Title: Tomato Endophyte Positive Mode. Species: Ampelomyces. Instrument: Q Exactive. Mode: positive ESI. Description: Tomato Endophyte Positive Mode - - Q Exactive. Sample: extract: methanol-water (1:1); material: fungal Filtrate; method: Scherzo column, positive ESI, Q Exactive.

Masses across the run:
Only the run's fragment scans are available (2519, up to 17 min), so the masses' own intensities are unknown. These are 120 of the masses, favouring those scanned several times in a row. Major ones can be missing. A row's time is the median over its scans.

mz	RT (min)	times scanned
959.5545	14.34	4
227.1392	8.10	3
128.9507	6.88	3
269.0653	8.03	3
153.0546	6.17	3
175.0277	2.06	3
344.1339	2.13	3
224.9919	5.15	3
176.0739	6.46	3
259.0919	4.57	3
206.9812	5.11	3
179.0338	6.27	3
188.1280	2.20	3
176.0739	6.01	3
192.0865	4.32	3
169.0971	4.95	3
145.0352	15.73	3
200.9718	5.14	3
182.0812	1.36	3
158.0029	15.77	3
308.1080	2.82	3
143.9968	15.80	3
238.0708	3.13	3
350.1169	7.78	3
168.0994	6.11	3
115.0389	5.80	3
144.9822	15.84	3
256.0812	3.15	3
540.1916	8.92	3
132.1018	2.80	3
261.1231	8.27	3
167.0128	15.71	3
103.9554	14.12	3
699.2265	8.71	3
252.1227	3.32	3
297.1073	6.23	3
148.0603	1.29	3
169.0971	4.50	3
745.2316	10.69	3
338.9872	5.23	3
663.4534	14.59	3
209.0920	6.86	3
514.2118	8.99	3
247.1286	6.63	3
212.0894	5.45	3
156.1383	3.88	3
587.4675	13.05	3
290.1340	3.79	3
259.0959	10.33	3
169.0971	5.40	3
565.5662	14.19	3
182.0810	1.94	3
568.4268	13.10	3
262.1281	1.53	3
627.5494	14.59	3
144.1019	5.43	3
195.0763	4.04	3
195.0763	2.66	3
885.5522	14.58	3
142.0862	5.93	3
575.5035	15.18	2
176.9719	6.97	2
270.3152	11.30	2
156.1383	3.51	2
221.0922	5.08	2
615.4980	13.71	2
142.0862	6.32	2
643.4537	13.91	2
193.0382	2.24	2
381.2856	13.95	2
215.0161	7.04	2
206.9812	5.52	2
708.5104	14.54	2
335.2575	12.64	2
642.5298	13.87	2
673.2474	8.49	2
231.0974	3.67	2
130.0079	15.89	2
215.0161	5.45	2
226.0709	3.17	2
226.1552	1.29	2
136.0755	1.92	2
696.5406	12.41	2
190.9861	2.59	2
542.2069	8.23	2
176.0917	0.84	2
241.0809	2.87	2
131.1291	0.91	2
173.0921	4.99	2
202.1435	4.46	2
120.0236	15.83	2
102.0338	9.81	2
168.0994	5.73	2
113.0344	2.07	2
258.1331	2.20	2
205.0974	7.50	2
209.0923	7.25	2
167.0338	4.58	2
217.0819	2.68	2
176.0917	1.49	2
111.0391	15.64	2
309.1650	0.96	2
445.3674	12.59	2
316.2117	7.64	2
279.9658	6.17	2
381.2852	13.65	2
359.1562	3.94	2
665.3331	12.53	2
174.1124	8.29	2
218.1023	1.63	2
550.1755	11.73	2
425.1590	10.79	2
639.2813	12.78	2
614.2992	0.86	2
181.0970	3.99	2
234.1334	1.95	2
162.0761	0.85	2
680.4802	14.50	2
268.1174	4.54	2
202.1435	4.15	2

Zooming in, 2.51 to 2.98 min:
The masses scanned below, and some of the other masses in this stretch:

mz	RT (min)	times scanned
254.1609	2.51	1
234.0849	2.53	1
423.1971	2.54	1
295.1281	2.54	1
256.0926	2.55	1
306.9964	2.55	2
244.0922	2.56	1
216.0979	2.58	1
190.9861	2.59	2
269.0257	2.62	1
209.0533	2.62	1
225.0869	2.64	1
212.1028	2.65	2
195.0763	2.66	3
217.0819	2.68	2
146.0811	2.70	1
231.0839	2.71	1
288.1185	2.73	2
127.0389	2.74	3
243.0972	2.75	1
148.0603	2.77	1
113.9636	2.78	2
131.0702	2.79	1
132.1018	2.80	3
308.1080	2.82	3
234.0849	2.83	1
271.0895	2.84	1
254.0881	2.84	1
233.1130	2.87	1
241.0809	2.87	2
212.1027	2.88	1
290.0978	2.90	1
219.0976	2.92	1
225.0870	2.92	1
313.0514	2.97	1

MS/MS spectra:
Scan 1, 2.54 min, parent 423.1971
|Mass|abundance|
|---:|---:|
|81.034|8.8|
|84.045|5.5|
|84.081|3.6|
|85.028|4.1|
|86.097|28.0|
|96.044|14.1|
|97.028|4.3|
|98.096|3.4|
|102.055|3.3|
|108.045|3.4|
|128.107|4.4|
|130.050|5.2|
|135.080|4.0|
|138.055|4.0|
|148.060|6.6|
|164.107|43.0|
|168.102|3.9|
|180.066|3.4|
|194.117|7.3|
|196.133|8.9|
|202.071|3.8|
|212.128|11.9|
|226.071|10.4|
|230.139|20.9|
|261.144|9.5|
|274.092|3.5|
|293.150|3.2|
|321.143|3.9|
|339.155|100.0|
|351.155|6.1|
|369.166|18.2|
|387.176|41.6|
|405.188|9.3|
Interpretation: C17H31N2O10+; most likely C17H30N2O10 as [M+H]+. No structure assigned. Estimated probability 0.94.
Structure candidates for C17H30N2O10 [M+H]+, most likely first: N-Fructosyl isoleucylglutamate, CCC(C)C(NCC1(O)OCC(O)C(O)C1O)C(=O)NC(CCC(=O)O)C(=O)O: 0.14; CC(C)CC(NCC(=O)C(O)C(O)C(O)CO)C(=O)NC(CCC(=O)O)C(=O)O (in silico): 0.10; not listed: 0.76

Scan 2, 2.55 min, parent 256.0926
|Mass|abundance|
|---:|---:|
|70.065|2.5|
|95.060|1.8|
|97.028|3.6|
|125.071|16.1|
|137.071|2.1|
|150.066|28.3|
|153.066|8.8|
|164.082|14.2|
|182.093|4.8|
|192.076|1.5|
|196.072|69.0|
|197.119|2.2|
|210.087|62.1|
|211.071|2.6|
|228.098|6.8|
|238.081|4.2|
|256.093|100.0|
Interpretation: C10H14N3O5+; most likely C10H13N3O5 as [M+H]+. No structure assigned. Estimated probability 0.99.

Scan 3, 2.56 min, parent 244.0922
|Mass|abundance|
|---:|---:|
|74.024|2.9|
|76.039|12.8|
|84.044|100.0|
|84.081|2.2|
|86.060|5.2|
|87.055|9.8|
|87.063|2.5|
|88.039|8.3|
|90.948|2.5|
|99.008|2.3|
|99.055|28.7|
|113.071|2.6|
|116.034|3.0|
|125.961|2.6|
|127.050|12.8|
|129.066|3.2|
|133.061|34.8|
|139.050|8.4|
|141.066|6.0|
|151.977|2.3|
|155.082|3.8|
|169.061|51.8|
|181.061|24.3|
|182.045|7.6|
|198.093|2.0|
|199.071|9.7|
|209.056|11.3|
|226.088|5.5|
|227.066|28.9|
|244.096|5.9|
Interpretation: Fragment formulas: 227.066 C9H11N2O5+, 169.061 C7H9N2O3+, 133.061 C4H9N2O3+, 84.044 C4H6NO+. The ion is C9H14N3O5+. Estimated probability 1.00.

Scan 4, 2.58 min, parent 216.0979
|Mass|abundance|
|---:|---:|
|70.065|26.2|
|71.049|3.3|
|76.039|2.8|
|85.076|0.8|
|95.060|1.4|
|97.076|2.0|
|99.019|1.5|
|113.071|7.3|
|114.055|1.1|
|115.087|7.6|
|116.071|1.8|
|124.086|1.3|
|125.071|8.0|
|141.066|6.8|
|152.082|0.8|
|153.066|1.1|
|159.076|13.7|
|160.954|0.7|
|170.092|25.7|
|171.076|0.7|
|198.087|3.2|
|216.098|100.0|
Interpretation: Assigned ions: 170.092 C7H12N3O2+, 70.065 C4H8N+. C8H14N3O4+; most likely C8H13N3O4 as [M+H]+. No structure assigned. Estimated probability 0.77. Likely class: Carboxylic acids and derivatives.

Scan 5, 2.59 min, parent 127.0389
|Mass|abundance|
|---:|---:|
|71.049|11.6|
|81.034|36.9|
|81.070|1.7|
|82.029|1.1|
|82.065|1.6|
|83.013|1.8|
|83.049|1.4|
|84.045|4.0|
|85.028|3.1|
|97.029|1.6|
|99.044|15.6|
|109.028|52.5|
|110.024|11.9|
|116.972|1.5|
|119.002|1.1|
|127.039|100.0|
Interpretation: Level 3: related to the [M+H]+ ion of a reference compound, Cc1cc(O)c(C)o1, with +O -H2 (+13.9793 Da). Formula C6H6O3, [M+H]+. Treat the relationship as a lead only.

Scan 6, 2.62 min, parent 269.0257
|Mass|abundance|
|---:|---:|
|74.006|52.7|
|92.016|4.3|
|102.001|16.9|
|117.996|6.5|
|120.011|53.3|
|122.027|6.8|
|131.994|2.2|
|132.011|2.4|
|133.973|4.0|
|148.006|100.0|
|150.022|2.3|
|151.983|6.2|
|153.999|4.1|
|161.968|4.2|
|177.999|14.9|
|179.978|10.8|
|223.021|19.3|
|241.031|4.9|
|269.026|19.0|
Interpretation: C7H13N2O5S2+; most likely C7H12N2O5S2 as [M+H]+. No structure assigned. Estimated probability 0.99.
Structure candidates for C7H12N2O5S2 [M+H]+, most likely first: NC(CSSCC(NC=O)C(=O)O)C(=O)O (in silico): 0.16; not listed: 0.84

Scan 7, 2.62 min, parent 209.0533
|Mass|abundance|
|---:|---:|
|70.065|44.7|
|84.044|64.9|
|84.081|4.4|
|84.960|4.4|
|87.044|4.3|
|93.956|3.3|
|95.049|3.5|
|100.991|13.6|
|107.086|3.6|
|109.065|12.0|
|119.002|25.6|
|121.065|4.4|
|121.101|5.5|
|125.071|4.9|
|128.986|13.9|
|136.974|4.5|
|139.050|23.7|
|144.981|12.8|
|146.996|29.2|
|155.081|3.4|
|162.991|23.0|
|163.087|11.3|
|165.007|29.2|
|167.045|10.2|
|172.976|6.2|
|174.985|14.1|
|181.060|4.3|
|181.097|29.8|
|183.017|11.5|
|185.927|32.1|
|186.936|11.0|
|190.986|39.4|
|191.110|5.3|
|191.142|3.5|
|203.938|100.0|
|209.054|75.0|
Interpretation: By mass alone: 139.050 C6H7N2O2+, 84.044 C4H6NO+, 70.065 C4H8N+. Possible markers: 84.044 (glutamate or glutamine fragment), 70.065 (proline immonium).

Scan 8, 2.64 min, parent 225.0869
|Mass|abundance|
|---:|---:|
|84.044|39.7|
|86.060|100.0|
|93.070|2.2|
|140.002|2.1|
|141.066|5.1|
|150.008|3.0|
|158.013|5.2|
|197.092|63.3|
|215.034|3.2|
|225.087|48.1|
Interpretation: Assigned ions: 197.092 C9H13N2O3+, 141.066 C6H9N2O2+, 86.060 C4H8NO+, 84.044 C4H6NO+. The ion is C10H13N2O4+. Estimated probability 1.00.
Structure candidates, most likely first: O=C(O)CCC1NC(=O)C2CC(O)CN2C1=O as [M+H-H2O]+ (in silico): 0.18; O=C1CC2C(=O)N3CC(O)CC3C(=O)N2C1 as [M+H]+: 0.05; not listed: 0.77

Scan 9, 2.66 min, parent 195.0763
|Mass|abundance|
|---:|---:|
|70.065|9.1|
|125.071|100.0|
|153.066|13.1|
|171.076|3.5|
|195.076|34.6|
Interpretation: Fragments: 153.066 C7H9N2O2+, 125.071 C6H9N2O+, 70.065 C4H8N+. The ion is C9H11N2O3+. Estimated probability 0.98.

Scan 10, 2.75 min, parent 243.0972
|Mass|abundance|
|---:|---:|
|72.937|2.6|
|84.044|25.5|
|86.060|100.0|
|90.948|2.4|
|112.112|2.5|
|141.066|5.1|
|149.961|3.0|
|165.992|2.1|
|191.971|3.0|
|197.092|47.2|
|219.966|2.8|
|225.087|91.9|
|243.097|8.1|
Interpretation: C10H15N2O5+; most likely C10H14N2O5 as [M+H]+. No structure assigned. Estimated probability 0.98.
Structure candidates for C10H14N2O5 [M+H]+, most likely first: O=C(O)CCC1NC(=O)C2CC(O)CN2C1=O (in silico): 0.20; not listed: 0.80

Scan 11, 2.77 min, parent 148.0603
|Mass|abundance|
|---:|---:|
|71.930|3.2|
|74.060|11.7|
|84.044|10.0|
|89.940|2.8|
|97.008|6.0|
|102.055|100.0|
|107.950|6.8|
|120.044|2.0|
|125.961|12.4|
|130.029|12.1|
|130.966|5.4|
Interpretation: C5H10NO4+; most likely C5H9NO4 as [M+H]+. No structure assigned. Estimated probability 0.93.
Structure candidates for C5H9NO4 [M+H]+, most likely first: threo-beta-Methylaspartic acid, CC(C(=O)O)C(N)C(=O)O: 0.09; glutamic acid, NC(CCC(=O)O)C(=O)O: 0.07; 3-(Carboxymethylamino)propanoic acid, O=C(O)CCNCC(=O)O: 0.04; not listed: 0.80

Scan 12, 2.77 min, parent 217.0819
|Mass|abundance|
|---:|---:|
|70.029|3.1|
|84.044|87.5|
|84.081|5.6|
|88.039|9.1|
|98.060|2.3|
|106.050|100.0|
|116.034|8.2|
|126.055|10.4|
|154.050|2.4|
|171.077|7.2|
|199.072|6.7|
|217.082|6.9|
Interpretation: Assigned ions: 126.055 C6H8NO2+, 106.050 C3H8NO3+, 88.039 C3H6NO2+, 84.044 C4H6NO+. Tentatively O=C1CCC(C(=O)NC(CO)C(=O)O)N1 or a related isomer (C8H12N2O5, [M+H]+). Estimated probability 0.54.

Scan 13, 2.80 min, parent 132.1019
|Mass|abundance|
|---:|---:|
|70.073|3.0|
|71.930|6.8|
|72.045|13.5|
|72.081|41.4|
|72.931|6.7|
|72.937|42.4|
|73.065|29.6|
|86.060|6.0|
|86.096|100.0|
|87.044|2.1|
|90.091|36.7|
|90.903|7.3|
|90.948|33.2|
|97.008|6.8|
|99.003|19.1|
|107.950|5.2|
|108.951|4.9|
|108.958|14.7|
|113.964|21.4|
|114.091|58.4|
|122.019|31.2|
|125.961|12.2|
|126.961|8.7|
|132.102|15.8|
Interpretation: Assigned ions: 114.091 C6H12NO+, 90.091 C4H12NO+, 86.096 C5H12N+, 72.081 C4H10N+. The ion is C6H14NO2+. Estimated probability 1.00.

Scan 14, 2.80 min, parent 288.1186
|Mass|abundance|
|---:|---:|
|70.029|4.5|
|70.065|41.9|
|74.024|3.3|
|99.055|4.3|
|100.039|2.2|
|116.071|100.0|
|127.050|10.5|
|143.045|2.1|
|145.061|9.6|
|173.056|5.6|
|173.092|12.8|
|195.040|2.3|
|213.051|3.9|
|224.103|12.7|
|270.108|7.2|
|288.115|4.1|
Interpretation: C11H18N3O6+; most likely C11H17N3O6 as [M+H]+. No structure assigned. Estimated probability 0.99.
Structure candidates for C11H17N3O6 [M+H]+, most likely first: Asp-Gly-Pro, NC(CC(=O)O)C(=O)NCC(=O)N1CCCC1C(=O)O: 0.27; NC(CC(=O)NCC(=O)N1CCCC1C(=O)O)C(=O)O (in silico): 0.09; not listed: 0.64

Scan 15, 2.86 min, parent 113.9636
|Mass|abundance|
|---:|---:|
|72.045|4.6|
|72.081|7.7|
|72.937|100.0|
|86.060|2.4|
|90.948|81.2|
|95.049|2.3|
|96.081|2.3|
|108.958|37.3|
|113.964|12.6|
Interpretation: Reads as iron adduct ion (FeC2H4NO+). Estimated probability 0.97.

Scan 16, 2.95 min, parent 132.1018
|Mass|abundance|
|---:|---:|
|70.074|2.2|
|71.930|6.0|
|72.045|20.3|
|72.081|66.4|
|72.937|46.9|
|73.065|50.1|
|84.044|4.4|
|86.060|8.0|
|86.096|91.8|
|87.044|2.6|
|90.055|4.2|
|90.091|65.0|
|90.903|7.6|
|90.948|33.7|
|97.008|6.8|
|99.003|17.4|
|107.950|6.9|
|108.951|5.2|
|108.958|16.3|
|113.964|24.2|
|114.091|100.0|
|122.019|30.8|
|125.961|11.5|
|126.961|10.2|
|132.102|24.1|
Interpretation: Neutral losses: H2O to 114.091, C2H2O to 90.091, CH2O2 to 86.096, C2H4O2 to 72.081. Peaks explained: 114.091 C6H12NO+, 86.096 C5H12N+. C6H14NO2+; most likely C6H13NO2 as [M+H]+. No structure assigned. Estimated probability 0.89.

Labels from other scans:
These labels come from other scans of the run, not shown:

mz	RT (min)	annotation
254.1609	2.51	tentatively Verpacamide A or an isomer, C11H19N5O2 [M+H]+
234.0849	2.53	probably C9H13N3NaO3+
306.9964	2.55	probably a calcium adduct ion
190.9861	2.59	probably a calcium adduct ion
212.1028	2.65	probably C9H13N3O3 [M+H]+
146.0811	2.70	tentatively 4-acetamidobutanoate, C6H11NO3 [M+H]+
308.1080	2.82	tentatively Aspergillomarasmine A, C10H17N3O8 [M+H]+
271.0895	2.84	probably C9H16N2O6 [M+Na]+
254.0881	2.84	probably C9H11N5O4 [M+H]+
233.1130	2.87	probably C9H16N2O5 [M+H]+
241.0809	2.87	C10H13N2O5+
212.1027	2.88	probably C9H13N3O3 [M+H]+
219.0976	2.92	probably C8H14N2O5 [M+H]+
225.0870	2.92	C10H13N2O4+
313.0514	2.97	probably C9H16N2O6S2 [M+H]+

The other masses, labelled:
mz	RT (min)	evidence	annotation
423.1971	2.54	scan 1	probably C17H30N2O10 [M+H]+
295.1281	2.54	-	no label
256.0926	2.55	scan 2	probably C10H13N3O5 [M+H]+
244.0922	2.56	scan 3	C9H14N3O5+
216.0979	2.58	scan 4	probably C8H13N3O4 [M+H]+
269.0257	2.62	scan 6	probably C7H12N2O5S2 [M+H]+
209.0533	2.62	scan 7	no label
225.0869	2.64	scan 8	C10H13N2O4+
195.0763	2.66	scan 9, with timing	probably [M+H-NH3]+ of the molecule that gives 212.1028 (C9H13N3O3)
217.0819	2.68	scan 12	tentatively O=C1CCC(C(=O)NC(CO)C(=O)O)N1 or an isomer, C8H12N2O5 [M+H]+
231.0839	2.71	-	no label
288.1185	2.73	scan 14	probably C11H17N3O6 [M+H]+
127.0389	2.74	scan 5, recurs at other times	probably C6H6O3 [M+H]+ (perhaps background, or a peak's tail)
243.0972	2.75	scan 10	probably C10H14N2O5 [M+H]+
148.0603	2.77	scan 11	probably C5H9NO4 [M+H]+
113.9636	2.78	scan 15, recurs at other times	probably an iron adduct ion (perhaps background, or a peak's tail)
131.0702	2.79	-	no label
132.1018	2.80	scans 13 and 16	probably C6H13NO2 [M+H]+
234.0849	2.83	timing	probably [M+Na]+ of the molecule that gives 212.1027 (C9H13N3O3)
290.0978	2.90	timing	probably [M+H-H2O]+ of the molecule that gives 308.1080 (tentatively Aspergillomarasmine A)

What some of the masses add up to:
- At 2.65 min, 2 masses probably come from one molecule, C9H13N3O3: 212.1028 [M+H]+ and 195.0763 [M+H-NH3]+.
- At 2.82 min, 2 masses probably come from one molecule, tentatively Aspergillomarasmine A (C10H17N3O8): 308.1080 [M+H]+ and 290.0978 [M+H-H2O]+.
- At 2.88 min, 2 masses probably come from one molecule, C9H13N3O3: 212.1027 [M+H]+ and 234.0849 [M+Na]+.